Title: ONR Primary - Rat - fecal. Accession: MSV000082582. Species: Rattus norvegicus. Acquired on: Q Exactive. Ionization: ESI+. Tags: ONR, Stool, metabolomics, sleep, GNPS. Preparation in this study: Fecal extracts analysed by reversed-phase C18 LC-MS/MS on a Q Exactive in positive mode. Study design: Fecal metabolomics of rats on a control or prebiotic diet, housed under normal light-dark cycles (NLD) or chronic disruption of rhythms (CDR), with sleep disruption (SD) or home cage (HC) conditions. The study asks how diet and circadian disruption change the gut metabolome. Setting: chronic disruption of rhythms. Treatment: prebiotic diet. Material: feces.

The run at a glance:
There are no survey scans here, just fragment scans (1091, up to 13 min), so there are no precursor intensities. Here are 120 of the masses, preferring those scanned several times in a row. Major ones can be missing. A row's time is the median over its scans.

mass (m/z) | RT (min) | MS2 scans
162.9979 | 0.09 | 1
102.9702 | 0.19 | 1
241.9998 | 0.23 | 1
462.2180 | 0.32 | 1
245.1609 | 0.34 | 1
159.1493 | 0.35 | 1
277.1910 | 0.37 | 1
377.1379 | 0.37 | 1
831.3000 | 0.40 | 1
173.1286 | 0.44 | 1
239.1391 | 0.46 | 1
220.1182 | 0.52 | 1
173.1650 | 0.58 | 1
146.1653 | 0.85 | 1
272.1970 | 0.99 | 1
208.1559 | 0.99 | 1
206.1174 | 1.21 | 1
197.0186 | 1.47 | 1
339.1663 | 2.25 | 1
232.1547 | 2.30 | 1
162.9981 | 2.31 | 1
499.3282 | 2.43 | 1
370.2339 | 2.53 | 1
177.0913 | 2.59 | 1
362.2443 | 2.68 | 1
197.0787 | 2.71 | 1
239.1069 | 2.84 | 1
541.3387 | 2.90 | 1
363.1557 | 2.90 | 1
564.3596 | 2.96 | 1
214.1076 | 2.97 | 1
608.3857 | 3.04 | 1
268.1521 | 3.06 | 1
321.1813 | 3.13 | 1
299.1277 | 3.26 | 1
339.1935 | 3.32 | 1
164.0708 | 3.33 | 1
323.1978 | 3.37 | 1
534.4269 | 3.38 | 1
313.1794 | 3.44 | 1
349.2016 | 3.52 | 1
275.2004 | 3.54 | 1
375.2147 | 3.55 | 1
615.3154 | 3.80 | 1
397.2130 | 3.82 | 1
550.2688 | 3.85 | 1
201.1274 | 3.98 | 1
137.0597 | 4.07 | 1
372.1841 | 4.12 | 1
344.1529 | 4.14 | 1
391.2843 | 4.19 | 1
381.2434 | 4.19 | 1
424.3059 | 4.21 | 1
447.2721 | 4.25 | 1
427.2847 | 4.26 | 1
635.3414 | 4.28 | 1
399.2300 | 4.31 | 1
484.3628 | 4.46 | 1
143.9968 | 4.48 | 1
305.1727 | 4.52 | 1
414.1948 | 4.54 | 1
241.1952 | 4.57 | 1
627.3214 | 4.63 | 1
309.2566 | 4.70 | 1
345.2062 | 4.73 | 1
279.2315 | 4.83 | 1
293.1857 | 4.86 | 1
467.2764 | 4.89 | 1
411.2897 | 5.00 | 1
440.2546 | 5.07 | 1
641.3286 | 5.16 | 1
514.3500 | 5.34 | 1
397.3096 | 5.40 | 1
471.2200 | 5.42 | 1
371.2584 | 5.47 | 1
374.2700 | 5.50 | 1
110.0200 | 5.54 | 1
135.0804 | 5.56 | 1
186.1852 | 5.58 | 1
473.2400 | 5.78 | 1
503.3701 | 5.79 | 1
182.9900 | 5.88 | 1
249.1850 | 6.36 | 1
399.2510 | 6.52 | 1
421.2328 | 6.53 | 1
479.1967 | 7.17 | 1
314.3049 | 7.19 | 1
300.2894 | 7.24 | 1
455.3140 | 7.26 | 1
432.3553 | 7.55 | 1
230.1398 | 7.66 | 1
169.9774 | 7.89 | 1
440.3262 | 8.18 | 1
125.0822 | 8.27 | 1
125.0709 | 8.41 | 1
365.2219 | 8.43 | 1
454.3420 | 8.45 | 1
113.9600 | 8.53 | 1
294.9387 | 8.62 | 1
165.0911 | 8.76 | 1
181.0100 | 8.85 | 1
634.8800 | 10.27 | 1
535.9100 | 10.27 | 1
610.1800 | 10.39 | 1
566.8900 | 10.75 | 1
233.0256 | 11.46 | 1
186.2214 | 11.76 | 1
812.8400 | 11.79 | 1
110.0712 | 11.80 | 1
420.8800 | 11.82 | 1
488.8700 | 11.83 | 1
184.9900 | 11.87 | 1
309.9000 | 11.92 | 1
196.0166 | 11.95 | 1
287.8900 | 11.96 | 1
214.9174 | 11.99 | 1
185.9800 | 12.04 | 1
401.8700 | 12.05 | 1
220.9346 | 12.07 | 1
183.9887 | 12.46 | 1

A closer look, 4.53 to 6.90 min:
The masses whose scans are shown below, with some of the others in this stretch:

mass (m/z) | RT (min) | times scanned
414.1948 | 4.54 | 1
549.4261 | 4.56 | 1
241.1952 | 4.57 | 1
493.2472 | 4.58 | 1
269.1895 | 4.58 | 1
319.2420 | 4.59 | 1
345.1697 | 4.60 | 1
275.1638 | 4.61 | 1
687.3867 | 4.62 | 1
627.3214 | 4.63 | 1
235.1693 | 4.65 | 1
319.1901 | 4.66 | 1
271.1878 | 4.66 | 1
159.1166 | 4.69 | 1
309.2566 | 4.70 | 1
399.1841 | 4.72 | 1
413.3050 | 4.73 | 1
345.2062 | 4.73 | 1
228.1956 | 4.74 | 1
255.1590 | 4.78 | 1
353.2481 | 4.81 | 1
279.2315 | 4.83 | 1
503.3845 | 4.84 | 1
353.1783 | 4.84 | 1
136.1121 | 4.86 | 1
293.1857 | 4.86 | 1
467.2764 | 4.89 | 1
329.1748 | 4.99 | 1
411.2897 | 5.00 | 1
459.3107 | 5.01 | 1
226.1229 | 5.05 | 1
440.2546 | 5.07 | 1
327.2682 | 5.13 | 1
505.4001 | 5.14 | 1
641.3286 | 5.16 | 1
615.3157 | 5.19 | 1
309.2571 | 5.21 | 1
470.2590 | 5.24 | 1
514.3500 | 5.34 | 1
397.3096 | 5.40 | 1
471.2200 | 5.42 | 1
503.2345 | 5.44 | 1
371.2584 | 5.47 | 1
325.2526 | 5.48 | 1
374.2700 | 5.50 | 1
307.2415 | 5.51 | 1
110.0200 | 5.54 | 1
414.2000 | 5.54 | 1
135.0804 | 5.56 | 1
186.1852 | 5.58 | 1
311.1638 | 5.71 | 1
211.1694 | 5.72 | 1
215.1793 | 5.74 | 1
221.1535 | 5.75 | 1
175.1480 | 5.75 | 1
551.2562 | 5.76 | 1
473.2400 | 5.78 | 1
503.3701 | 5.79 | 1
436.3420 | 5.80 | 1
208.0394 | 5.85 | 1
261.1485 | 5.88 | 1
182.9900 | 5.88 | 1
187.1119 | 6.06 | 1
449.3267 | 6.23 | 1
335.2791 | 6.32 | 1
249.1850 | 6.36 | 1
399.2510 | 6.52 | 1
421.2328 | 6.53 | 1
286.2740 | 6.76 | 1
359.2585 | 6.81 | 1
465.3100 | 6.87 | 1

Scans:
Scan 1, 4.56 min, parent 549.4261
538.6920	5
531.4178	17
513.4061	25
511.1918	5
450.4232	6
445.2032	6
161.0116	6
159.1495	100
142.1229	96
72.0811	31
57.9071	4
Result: Best ion formula, uncertain: C32H57N2O5+. (p = 0.87).
Fragment ions: m/z 72.0811 C4H10N+ | m/z 142.1229 C8H16NO+ | m/z 159.1495 C8H19N2O+ | m/z 513.4061 C32H53N2O3+ (2 H2O lost) | m/z 531.4178 C32H55N2O4+ (H2O lost)

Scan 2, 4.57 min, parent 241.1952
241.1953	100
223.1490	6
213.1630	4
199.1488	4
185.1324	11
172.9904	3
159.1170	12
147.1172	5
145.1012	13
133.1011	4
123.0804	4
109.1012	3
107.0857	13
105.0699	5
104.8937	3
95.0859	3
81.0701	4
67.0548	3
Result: Composition C18H25+; not identified further. (p = 1.00).
Fragment ions: m/z 67.0548 C5H7+ (C13H18 lost) | m/z 81.0701 C6H9+ (C12H16 lost) | m/z 95.0859 C7H11+ (C11H14 lost) | m/z 105.0699 C8H9+ (C10H16 lost) | m/z 107.0857 C8H11+ (C10H14 lost) | m/z 109.1012 C8H13+ (C10H12 lost) | m/z 133.1011 C10H13+ (C8H12 lost) | m/z 145.1012 C11H13+ (C7H12 lost) | m/z 147.1172 C11H15+ (C7H10 lost) | m/z 159.1170 C12H15+ (C6H10 lost) | m/z 185.1324 C14H17+ (C4H8 lost) | m/z 199.1488 C15H19+ (C3H6 lost) | m/z 241.1953 C18H25+ (precursor)
Ranked candidates: 19 norandrosterone, CC12CCC3C4CCC(O)CC4CCC3C1CCC2=O as [M+H-2H2O]+: 20% | CC1=C2CCC3C4=C(CCC3C2CC1)CC(O)CC4 as [M+H-H2O]+: 8% | CC12C=CC3=C4CCCC=C4CCC3C1CCC2 as [M+H]+: 4% | CC12CCC3C4=C(CCCC4)CCC3C1CCC2=O as [M+H-H2O]+: 4% | something else: 64%

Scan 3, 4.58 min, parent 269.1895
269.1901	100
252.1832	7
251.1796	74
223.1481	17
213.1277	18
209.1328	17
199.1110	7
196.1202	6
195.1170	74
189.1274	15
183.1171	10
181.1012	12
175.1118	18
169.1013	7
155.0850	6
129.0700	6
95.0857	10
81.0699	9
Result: Composition C19H25O+; not identified further. (p = 1.00).
Fragment ions: m/z 81.0699 C6H9+ (C13H16O lost) | m/z 95.0857 C7H11+ (C12H14O lost) | m/z 129.0700 C10H9+ (C9H16O lost) | m/z 155.0850 C12H11+ (C7H14O lost) | m/z 169.1013 C13H13+ (C6H12O lost) | m/z 175.1118 C12H15O+ (C7H10 lost) | m/z 181.1012 C14H13+ (C5H12O lost) | m/z 183.1171 C14H15+ (C5H10O lost) | m/z 189.1274 C13H17O+ (C6H8 lost) | m/z 195.1170 C15H15+ (C4H10O lost) | m/z 209.1328 C16H17+ (C3H8O lost) | m/z 213.1277 C15H17O+ (C4H8 lost) | m/z 223.1481 C17H19+ (C2H6O lost) | m/z 251.1796 C19H23+ (H2O lost) | m/z 269.1901 C19H25O+ (precursor)

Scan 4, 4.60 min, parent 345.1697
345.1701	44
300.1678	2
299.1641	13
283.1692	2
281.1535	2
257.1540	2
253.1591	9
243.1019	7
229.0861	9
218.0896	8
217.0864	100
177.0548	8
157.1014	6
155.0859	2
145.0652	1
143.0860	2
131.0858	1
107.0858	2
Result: Composition C20H25O5+; not identified further. (p = 1.00). Class: Prenol lipids.
Fragment ions: m/z 157.1014 C12H13+ (C8H12O5 lost) | m/z 177.0548 C10H9O3+ (C10H16O2 lost) | m/z 217.0864 C13H13O3+ (C7H12O2 lost) | m/z 229.0861 C14H13O3+ (C6H12O2 lost) | m/z 243.1019 C15H15O3+ (C5H10O2 lost) | m/z 253.1591 C18H21O+ (C2H4O4 lost) | m/z 299.1641 C19H23O3+ (CH2O2 lost) | m/z 345.1701 C20H25O5+ (precursor)

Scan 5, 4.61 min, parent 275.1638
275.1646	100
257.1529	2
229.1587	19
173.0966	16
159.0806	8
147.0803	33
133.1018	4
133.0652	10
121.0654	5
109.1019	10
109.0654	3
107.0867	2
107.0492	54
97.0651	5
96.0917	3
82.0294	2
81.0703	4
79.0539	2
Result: Composition C17H23O3+; not identified further. (p = 1.00). Class: Prenol lipids.
Fragment ions: m/z 81.0703 C6H9+ (C11H14O3 lost) | m/z 97.0651 C6H9O+ (C11H14O2 lost) | m/z 107.0492 C7H7O+ (C10H16O2 lost) | m/z 107.0867 C8H11+ (C9H12O3 lost) | m/z 109.0654 C7H9O+ (C10H14O2 lost) | m/z 109.1019 C8H13+ (C9H10O3 lost) | m/z 121.0654 C8H9O+ (C9H14O2 lost) | m/z 133.0652 C9H9O+ (C8H14O2 lost) | m/z 133.1018 C10H13+ (C7H10O3 lost) | m/z 147.0803 C10H11O+ (C7H12O2 lost) | m/z 159.0806 C11H11O+ (C6H12O2 lost) | m/z 173.0966 C12H13O+ (C5H10O2 lost) | m/z 229.1587 C16H21O+ (CH2O2 lost) | m/z 275.1646 C17H23O3+ (precursor)

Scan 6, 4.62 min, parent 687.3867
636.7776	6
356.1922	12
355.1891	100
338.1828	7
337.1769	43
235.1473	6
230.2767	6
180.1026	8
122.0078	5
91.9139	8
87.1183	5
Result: Composition C40H56NaO8+; not identified further. (p = 0.96).
Fragment ions: m/z 337.1769 C20H26NaO3+ | m/z 355.1891 C20H28NaO4+

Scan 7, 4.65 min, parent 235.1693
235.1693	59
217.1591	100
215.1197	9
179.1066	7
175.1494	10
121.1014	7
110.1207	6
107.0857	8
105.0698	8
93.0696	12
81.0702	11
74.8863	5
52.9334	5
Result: Composition C15H23O2+; not identified further. (p = 1.00).
Fragment ions: m/z 81.0702 C6H9+ (C9H14O2 lost) | m/z 93.0696 C7H9+ (C8H14O2 lost) | m/z 105.0698 C8H9+ (C7H14O2 lost) | m/z 107.0857 C8H11+ (C7H12O2 lost) | m/z 121.1014 C9H13+ (C6H10O2 lost) | m/z 179.1066 C11H15O2+ (C4H8 lost) | m/z 217.1591 C15H21O+ (H2O lost) | m/z 235.1693 C15H23O2+ (precursor)

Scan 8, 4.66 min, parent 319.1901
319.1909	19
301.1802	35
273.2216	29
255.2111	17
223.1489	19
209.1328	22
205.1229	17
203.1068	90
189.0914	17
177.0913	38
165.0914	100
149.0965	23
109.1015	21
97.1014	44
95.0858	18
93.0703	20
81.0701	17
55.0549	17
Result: Composition C19H27O4+; not identified further. (p = 0.99).
Fragment ions: m/z 55.0549 C4H7+ | m/z 81.0701 C6H9+ | m/z 93.0703 C7H9+ | m/z 95.0858 C7H11+ | m/z 97.1014 C7H13+ | m/z 109.1015 C8H13+ | m/z 149.0965 C10H13O+ (C9H14O3 lost) | m/z 165.0914 C10H13O2+ (C9H14O2 lost) | m/z 177.0913 C11H13O2+ (C8H14O2 lost) | m/z 189.0914 C12H13O2+ (C7H14O2 lost) | m/z 203.1068 C13H15O2+ (C6H12O2 lost) | m/z 205.1229 C13H17O2+ (C6H10O2 lost) | m/z 209.1328 C16H17+ | m/z 223.1489 C17H19+ | m/z 301.1802 C19H25O3+ (H2O lost) | m/z 319.1909 C19H27O4+ (precursor)

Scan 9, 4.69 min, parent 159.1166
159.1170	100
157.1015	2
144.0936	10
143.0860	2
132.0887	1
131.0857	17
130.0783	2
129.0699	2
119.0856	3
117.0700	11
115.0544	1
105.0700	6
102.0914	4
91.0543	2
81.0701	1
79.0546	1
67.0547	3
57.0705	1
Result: Composition C12H15+; not identified further. (p = 1.00).
Fragment ions: m/z 57.0705 C4H9+ (C8H6 lost) | m/z 67.0547 C5H7+ (C7H8 lost) | m/z 79.0546 C6H7+ (C6H8 lost) | m/z 81.0701 C6H9+ (C6H6 lost) | m/z 91.0543 C7H7+ (C5H8 lost) | m/z 105.0700 C8H9+ (C4H6 lost) | m/z 115.0544 C9H7+ (C3H8 lost) | m/z 117.0700 C9H9+ (C3H6 lost) | m/z 119.0856 C9H11+ (C3H4 lost) | m/z 129.0699 C10H9+ (C2H6 lost) | m/z 130.0783 C10H10+• | m/z 131.0857 C10H11+ (C2H4 lost) | m/z 143.0860 C11H11+ (CH4 lost) | m/z 144.0936 C11H12+• | m/z 159.1170 C12H15+ (precursor)

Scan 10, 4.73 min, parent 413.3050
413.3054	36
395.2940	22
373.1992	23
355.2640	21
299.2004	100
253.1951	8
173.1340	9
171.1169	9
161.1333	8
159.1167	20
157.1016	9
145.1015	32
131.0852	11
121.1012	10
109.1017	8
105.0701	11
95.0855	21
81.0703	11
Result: Composition C27H41O3+; not identified further. (p = 0.99).
Fragment ions: m/z 81.0703 C6H9+ | m/z 95.0855 C7H11+ | m/z 105.0701 C8H9+ | m/z 109.1017 C8H13+ | m/z 121.1012 C9H13+ | m/z 131.0852 C10H11+ | m/z 145.1015 C11H13+ | m/z 157.1016 C12H13+ | m/z 159.1167 C12H15+ | m/z 161.1333 C12H17+ | m/z 171.1169 C13H15+ | m/z 253.1951 C19H25+ (C8H16O3 lost) | m/z 299.2004 C20H27O2+ (C7H14O lost) | m/z 355.2640 C24H35O2+ (C3H6O lost) | m/z 395.2940 C27H39O2+ (H2O lost) | m/z 413.3054 C27H41O3+ (precursor)

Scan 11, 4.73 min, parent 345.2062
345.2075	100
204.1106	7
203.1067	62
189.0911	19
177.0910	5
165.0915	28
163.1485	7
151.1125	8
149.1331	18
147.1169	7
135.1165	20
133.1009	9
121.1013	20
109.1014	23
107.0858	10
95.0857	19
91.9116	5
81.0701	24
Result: Composition C21H29O4+; not identified further. (p = 1.00).
Fragment ions: m/z 81.0701 C6H9+ | m/z 95.0857 C7H11+ | m/z 107.0858 C8H11+ | m/z 109.1014 C8H13+ | m/z 121.1013 C9H13+ | m/z 133.1009 C10H13+ | m/z 135.1165 C10H15+ | m/z 147.1169 C11H15+ (C10H14O4 lost) | m/z 149.1331 C11H17+ (C10H12O4 lost) | m/z 151.1125 C10H15O+ (C11H14O3 lost) | m/z 163.1485 C12H19+ (C9H10O4 lost) | m/z 165.0915 C10H13O2+ (C11H16O2 lost) | m/z 177.0910 C11H13O2+ (C10H16O2 lost) | m/z 189.0911 C12H13O2+ (C9H16O2 lost) | m/z 203.1067 C13H15O2+ (C8H14O2 lost) | m/z 345.2075 C21H29O4+ (precursor)

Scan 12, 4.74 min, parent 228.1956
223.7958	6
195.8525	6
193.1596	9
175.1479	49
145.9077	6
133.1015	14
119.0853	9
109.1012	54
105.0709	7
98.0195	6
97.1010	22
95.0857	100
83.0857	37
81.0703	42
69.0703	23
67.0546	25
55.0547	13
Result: Composition C13H26NO2+; not identified further. (p = 1.00).
Fragment ions: m/z 55.0547 C4H7+ (C9H19NO2 lost) | m/z 67.0546 C5H7+ (C8H19NO2 lost) | m/z 69.0703 C5H9+ (C8H17NO2 lost) | m/z 81.0703 C6H9+ (C7H17NO2 lost) | m/z 83.0857 C6H11+ (C7H15NO2 lost) | m/z 95.0857 C7H11+ (C6H15NO2 lost) | m/z 97.1010 C7H13+ (C6H13NO2 lost) | m/z 105.0709 C8H9+ | m/z 109.1012 C8H13+ (C5H13NO2 lost) | m/z 119.0853 C9H11+ | m/z 133.1015 C10H13+ | m/z 175.1479 C13H19+ (2 H2O + NH3 lost) | m/z 193.1596 C13H21O+ (H2O + NH3 lost)

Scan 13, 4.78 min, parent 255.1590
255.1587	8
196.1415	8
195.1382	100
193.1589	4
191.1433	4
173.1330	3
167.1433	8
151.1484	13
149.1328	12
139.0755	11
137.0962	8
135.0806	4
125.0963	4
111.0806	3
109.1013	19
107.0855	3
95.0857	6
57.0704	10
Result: Composition C14H23O4+; not identified further. (p = 0.99).
Fragment ions: m/z 57.0704 C4H9+ (C10H14O4 lost) | m/z 95.0857 C7H11+ (C7H12O4 lost) | m/z 109.1013 C8H13+ (C6H10O4 lost) | m/z 125.0963 C8H13O+ (C6H10O3 lost) | m/z 135.0806 C9H11O+ (C5H12O3 lost) | m/z 137.0962 C9H13O+ (C5H10O3 lost) | m/z 139.0755 C8H11O2+ (C6H12O2 lost) | m/z 149.1328 C11H17+ (C3H6O4 lost) | m/z 151.1484 C11H19+ (C3H4O4 lost) | m/z 167.1433 C11H19O+ (C3H4O3 lost) | m/z 191.1433 C13H19O+ (CH2O2 + H2O lost) | m/z 195.1382 C12H19O2+ (C2H4O2 lost) | m/z 255.1587 C14H23O4+ (precursor)

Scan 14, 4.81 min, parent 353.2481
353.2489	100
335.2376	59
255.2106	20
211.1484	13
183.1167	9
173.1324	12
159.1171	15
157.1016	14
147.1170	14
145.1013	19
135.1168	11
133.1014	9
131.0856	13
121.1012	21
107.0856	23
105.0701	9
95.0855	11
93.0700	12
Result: Best ion formula, uncertain: C24H33O2+. (p = 0.78).
Fragment ions: m/z 93.0700 C7H9+ | m/z 95.0855 C7H11+ | m/z 105.0701 C8H9+ | m/z 107.0856 C8H11+ | m/z 121.1012 C9H13+ | m/z 131.0856 C10H11+ | m/z 133.1014 C10H13+ | m/z 135.1168 C10H15+ | m/z 145.1013 C11H13+ | m/z 147.1170 C11H15+ | m/z 157.1016 C12H13+ (C12H20O2 lost) | m/z 159.1171 C12H15+ (C12H18O2 lost) | m/z 173.1324 C13H17+ (C11H16O2 lost) | m/z 183.1167 C14H15+ (C10H18O2 lost) | m/z 211.1484 C16H19+ (C8H14O2 lost) | m/z 255.2106 C19H27+ (C5H6O2 lost) | m/z 335.2376 C24H31O+ (H2O lost) | m/z 353.2489 C24H33O2+ (precursor)

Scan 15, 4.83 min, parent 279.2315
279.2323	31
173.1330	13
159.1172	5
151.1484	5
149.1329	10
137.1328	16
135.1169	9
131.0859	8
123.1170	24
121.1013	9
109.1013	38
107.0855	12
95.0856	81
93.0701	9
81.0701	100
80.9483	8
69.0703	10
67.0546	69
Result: Composition C18H31O2+; not identified further. (p = 1.00). Class: Fatty Acyls.
Fragment ions: m/z 67.0546 C5H7+ | m/z 69.0703 C5H9+ | m/z 81.0701 C6H9+ (C12H22O2 lost) | m/z 93.0701 C7H9+ (C11H22O2 lost) | m/z 95.0856 C7H11+ (C11H20O2 lost) | m/z 107.0855 C8H11+ (C10H20O2 lost) | m/z 109.1013 C8H13+ (C10H18O2 lost) | m/z 121.1013 C9H13+ (C9H18O2 lost) | m/z 123.1170 C9H15+ (C9H16O2 lost) | m/z 131.0859 C10H11+ | m/z 135.1169 C10H15+ (C8H16O2 lost) | m/z 137.1328 C10H17+ (C8H14O2 lost) | m/z 149.1329 C11H17+ (C7H14O2 lost) | m/z 151.1484 C11H19+ (C7H12O2 lost) | m/z 279.2323 C18H31O2+ (precursor)

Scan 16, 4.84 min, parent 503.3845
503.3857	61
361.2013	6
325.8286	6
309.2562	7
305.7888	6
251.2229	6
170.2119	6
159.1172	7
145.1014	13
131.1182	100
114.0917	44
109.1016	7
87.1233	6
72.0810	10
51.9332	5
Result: Ion C30H51N2O4+, likely [M+H]+ of C30H50N2O4; structure open. (p = 0.84). Class: Steroids and steroid derivatives.
Fragment ions: m/z 72.0810 C4H10N+ | m/z 109.1016 C8H13+ | m/z 114.0917 C6H12NO+ | m/z 131.1182 C6H15N2O+ | m/z 145.1014 C11H13+ | m/z 159.1172 C12H15+ | m/z 503.3857 C30H51N2O4+ (precursor)
Ranked candidates for C30H50N2O4 [M+H]+: CC(=O)NCCCCNC(=O)CCC(C)C1CCC2C3CCC4CC(O)CCC4(C)C3CC(=O)C12C (in silico): 13% | CC(=O)NCCCCNC(=O)CC=C(C)C1CCC2C3C(O)CC4CC(O)CCC4(C)C3CCC12C (in silico): 3% | something else: 84%

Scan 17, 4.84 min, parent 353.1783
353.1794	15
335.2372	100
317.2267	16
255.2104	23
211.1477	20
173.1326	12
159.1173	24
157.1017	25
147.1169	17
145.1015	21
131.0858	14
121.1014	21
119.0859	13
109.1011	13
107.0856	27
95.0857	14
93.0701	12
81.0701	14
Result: Low-mass fragments fit 173.1326 C13H17+, 159.1173 C12H15+, 157.1017 C12H13+, 147.1169 C11H15+, 145.1015 C11H13+, 131.0858 C10H11+, 121.1014 C9H13+, 119.0859 C9H11+, 109.1011 C8H13+, 107.0856 C8H11+, 95.0857 C7H11+, 93.0701 C7H9+, 81.0701 C6H9+. No confident formula. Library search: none.

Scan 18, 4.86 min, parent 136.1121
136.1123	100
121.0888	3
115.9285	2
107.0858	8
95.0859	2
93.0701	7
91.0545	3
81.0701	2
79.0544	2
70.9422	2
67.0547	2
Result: Composition C9H14N+; not identified further. (p = 1.00).
Fragment ions: m/z 67.0547 C5H7+ (C4H7N lost) | m/z 79.0544 C6H7+ (C3H7N lost) | m/z 81.0701 C6H9+ (C3H5N lost) | m/z 91.0545 C7H7+ (C2H7N lost) | m/z 93.0701 C7H9+ (C2H5N lost) | m/z 95.0859 C7H11+ (C2H3N lost) | m/z 107.0858 C8H11+ (CH3N lost) | m/z 121.0888 C8H11N+• | m/z 136.1123 C9H14N+ (precursor)

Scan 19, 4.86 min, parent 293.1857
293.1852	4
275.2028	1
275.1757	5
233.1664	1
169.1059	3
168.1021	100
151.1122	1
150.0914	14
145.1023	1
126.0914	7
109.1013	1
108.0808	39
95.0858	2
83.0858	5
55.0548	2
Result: Composition C16H25N2O3+; not identified further. (p = 0.98).
Fragment ions: m/z 83.0858 C6H11+ | m/z 108.0808 C7H10N+ (C9H15NO3 lost) | m/z 126.0914 C7H12NO+ (C9H13NO2 lost) | m/z 150.0914 C9H12NO+ (C7H13NO2 lost) | m/z 168.1021 C9H14NO2+ (C7H11NO lost) | m/z 275.1757 C16H23N2O2+ (H2O lost) | m/z 293.1852 C16H25N2O3+ (precursor)

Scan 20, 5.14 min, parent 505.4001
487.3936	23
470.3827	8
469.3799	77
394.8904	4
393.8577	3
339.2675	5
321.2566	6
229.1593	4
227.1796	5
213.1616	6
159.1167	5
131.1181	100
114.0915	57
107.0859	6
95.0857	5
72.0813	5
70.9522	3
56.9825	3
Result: Ion C30H53N2O4+, likely [M+H]+ of C30H52N2O4; structure open. (p = 0.91). Class: Steroids and steroid derivatives.
Fragment ions: m/z 72.0813 C4H10N+ | m/z 95.0857 C7H11+ | m/z 107.0859 C8H11+ | m/z 114.0915 C6H12NO+ | m/z 131.1181 C6H15N2O+ | m/z 159.1167 C12H15+ | m/z 227.1796 C17H23+ | m/z 469.3799 C30H49N2O2+ (2 H2O lost)
Ranked candidates for C30H52N2O4 [M+H]+: CC(=O)NCCCCNC(=O)CCC(C)C1CCC2C3CCC4CC(O)CCC4(C)C3CC(O)C12C (in silico): 17% | CC(=O)NCCCCNC(=O)CCC(C)C1CCC2C3CC(O)C4CC(O)CCC4(C)C3CCC12C (in silico): 3% | something else: 80%

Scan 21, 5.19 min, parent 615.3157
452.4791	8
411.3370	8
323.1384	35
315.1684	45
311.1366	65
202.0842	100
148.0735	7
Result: Ion C33H44N4NaO6+, likely [M+Na]+ of C33H44N4O6; structure open. (p = 0.90). Class: Tetrapyrroles and derivatives.
Fragment ions: m/z 148.0735 C7H11NNaO+ | m/z 202.0842 C10H13NNaO2+ | m/z 311.1366 C16H20N2NaO3+ | m/z 315.1684 C16H24N2NaO3+
Ranked candidates for C33H44N4O6 [M+Na]+: C=CC1=C(C)C(Cc2[nH]c(CC3=C(CCC(=O)O)C(C)C(=CC4NC(=O)C(C)C4CC)N3)c(CCC(=O)O)c2C)NC1=O: 14% | something else: 86%

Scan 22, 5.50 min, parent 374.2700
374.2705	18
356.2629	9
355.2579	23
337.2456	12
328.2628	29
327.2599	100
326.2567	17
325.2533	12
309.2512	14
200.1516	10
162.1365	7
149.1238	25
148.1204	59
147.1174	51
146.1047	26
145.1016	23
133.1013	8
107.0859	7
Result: Low-mass fragments fit 147.1174 C11H15+, 145.1016 C11H13+, 133.1013 C10H13+, 107.0859 C8H11+. No confident formula. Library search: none.

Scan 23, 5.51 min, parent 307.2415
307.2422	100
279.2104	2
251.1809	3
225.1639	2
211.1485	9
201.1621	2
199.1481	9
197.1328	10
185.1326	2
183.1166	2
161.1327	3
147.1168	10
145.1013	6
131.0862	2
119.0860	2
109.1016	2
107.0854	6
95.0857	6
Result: Composition C23H31+; not identified further. May be an in-source fragment. (p = 0.93).
Fragment ions: m/z 95.0857 C7H11+ | m/z 107.0854 C8H11+ | m/z 109.1016 C8H13+ (C15H18 lost) | m/z 119.0860 C9H11+ (C14H20 lost) | m/z 131.0862 C10H11+ (C13H20 lost) | m/z 145.1013 C11H13+ (C12H18 lost) | m/z 147.1168 C11H15+ (C12H16 lost) | m/z 161.1327 C12H17+ (C11H14 lost) | m/z 183.1166 C14H15+ (C9H16 lost) | m/z 185.1326 C14H17+ (C9H14 lost) | m/z 197.1328 C15H17+ (C8H14 lost) | m/z 199.1481 C15H19+ (C8H12 lost) | m/z 211.1485 C16H19+ (C7H12 lost) | m/z 225.1639 C17H21+ (C6H10 lost) | m/z 279.2104 C21H27+ (C2H4 lost) | m/z 307.2422 C23H31+ (precursor)

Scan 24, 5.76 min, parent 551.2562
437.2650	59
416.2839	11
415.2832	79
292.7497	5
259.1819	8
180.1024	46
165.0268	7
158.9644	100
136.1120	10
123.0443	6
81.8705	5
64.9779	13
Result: Low-mass fragments fit 136.1120 C9H14N+, 123.0443 C7H7O2+. No confident formula. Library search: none.

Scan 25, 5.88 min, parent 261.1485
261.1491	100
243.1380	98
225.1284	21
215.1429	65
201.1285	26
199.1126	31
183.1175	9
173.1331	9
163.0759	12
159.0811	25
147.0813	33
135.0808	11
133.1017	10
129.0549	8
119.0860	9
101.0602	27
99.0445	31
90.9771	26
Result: Ion C16H21O3+, likely [M+H]+ of C16H20O3; structure open. (p = 0.79).
Fragment ions: m/z 99.0445 C5H7O2+ (C11H14O lost) | m/z 101.0602 C5H9O2+ (C11H12O lost) | m/z 119.0860 C9H11+ (C7H10O3 lost) | m/z 129.0549 C6H9O3+ (C10H12 lost) | m/z 133.1017 C10H13+ (C6H8O3 lost) | m/z 135.0808 C9H11O+ (C7H10O2 lost) | m/z 147.0813 C10H11O+ (C6H10O2 lost) | m/z 159.0811 C11H11O+ (C5H10O2 lost) | m/z 163.0759 C10H11O2+ (C6H10O lost) | m/z 173.1331 C13H17+ (C3H4O3 lost) | m/z 183.1175 C14H15+ (C2H6O3 lost) | m/z 199.1126 C14H15O+ (C2H6O2 lost) | m/z 201.1285 C14H17O+ (C2H4O2 lost) | m/z 215.1429 C15H19O+ (CH2O2 lost) | m/z 225.1284 C16H17O+ (2 H2O lost) | m/z 243.1380 C16H19O2+ (H2O lost) | m/z 261.1491 C16H21O3+ (precursor)
Ranked candidates: CC(O)C=CC1C=CC(=O)C1=CCCCCCC(=O)O as [M+H-H2O]+: 5% | CC=CCC1C=CC(=O)C1=CCC1CCCC(=O)O1 as [M+H]+: 5% | something else: 90%

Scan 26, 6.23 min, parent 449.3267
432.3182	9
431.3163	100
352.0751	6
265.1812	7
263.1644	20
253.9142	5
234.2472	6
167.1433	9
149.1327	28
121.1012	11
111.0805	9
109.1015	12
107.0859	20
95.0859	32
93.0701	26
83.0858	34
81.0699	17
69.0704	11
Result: Composition C27H45O5+; not identified further. (p = 0.94).
Fragment ions: m/z 69.0704 C5H9+ | m/z 81.0699 C6H9+ | m/z 83.0858 C6H11+ | m/z 93.0701 C7H9+ | m/z 95.0859 C7H11+ | m/z 107.0859 C8H11+ | m/z 109.1015 C8H13+ | m/z 111.0805 C7H11O+ | m/z 121.1012 C9H13+ | m/z 149.1327 C11H17+ | m/z 167.1433 C11H19O+ | m/z 263.1644 C16H23O3+ (C11H22O2 lost) | m/z 265.1812 C16H25O3+ (C11H20O2 lost) | m/z 431.3163 C27H43O4+ (H2O lost)

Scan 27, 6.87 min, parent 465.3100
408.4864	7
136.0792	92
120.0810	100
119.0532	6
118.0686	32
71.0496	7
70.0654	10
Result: Low-mass fragments fit 120.0810 C8H10N+, 71.0496 C4H7O+, 70.0654 C4H8N+. No confident formula. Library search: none.

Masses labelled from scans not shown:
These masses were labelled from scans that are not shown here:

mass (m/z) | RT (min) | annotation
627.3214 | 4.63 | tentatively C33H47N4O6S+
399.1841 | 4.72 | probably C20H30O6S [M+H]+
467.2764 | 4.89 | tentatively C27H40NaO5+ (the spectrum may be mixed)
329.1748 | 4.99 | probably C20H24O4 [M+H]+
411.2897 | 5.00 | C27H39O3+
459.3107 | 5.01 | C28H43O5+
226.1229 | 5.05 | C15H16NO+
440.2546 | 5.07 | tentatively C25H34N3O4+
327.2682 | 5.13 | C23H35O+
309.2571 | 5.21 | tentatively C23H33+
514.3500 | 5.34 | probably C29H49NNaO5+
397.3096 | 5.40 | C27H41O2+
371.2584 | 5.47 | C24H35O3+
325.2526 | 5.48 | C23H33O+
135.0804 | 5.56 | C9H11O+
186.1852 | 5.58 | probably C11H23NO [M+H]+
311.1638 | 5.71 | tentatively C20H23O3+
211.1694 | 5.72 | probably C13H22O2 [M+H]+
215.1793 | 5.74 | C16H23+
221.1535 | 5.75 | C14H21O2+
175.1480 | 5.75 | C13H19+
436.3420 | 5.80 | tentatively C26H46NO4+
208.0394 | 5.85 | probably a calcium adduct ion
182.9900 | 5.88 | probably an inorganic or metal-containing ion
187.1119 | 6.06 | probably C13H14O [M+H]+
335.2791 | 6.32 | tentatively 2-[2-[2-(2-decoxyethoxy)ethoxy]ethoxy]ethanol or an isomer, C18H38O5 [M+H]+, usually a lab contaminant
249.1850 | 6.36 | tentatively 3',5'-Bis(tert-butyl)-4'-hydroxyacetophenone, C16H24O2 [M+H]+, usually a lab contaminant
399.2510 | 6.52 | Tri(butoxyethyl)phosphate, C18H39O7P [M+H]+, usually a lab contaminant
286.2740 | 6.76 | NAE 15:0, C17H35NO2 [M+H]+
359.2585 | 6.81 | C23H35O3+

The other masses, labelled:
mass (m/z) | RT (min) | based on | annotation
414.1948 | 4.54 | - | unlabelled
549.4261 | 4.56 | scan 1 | tentatively C32H57N2O5+
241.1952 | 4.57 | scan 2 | C18H25+
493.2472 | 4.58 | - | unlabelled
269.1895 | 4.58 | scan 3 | C19H25O+
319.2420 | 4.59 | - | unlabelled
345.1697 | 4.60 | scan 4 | C20H25O5+
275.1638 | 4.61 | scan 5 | C17H23O3+
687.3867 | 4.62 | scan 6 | C40H56NaO8+
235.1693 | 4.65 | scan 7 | C15H23O2+
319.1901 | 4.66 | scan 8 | C19H27O4+
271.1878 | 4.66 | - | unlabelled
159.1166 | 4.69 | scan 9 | C12H15+
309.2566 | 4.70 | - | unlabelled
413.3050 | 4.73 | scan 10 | C27H41O3+
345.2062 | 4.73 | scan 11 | C21H29O4+
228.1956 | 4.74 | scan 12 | C13H26NO2+
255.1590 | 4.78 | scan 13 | C14H23O4+
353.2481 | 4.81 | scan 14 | tentatively C24H33O2+
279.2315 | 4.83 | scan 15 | C18H31O2+
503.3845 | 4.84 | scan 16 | probably C30H50N2O4 [M+H]+
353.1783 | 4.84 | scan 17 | unlabelled
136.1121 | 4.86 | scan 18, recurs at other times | C9H14N+ (perhaps background, or a peak's tail)
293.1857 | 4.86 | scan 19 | C16H25N2O3+
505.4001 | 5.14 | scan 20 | probably C30H52N2O4 [M+H]+
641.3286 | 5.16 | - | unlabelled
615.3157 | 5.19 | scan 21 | probably C33H44N4O6 [M+Na]+
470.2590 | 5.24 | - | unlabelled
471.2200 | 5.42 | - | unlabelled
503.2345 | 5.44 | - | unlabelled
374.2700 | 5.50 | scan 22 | unlabelled
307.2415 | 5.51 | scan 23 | probably C23H31+
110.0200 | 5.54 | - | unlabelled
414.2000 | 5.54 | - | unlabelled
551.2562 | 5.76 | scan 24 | unlabelled
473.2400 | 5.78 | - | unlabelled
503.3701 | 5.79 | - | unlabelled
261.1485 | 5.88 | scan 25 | probably C16H20O3 [M+H]+
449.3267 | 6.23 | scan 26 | C27H45O5+
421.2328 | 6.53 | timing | probably [M+Na]+ of the molecule that gives 399.2510 (Tri(butoxyethyl)phosphate), usually a lab contaminant
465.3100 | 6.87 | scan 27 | unlabelled

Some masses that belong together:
- At 6.52 min, 2 masses probably come from one molecule, Tri(butoxyethyl)phosphate (C18H39O7P), usually a lab contaminant: 399.2510 [M+H]+ and 421.2328 [M+Na]+.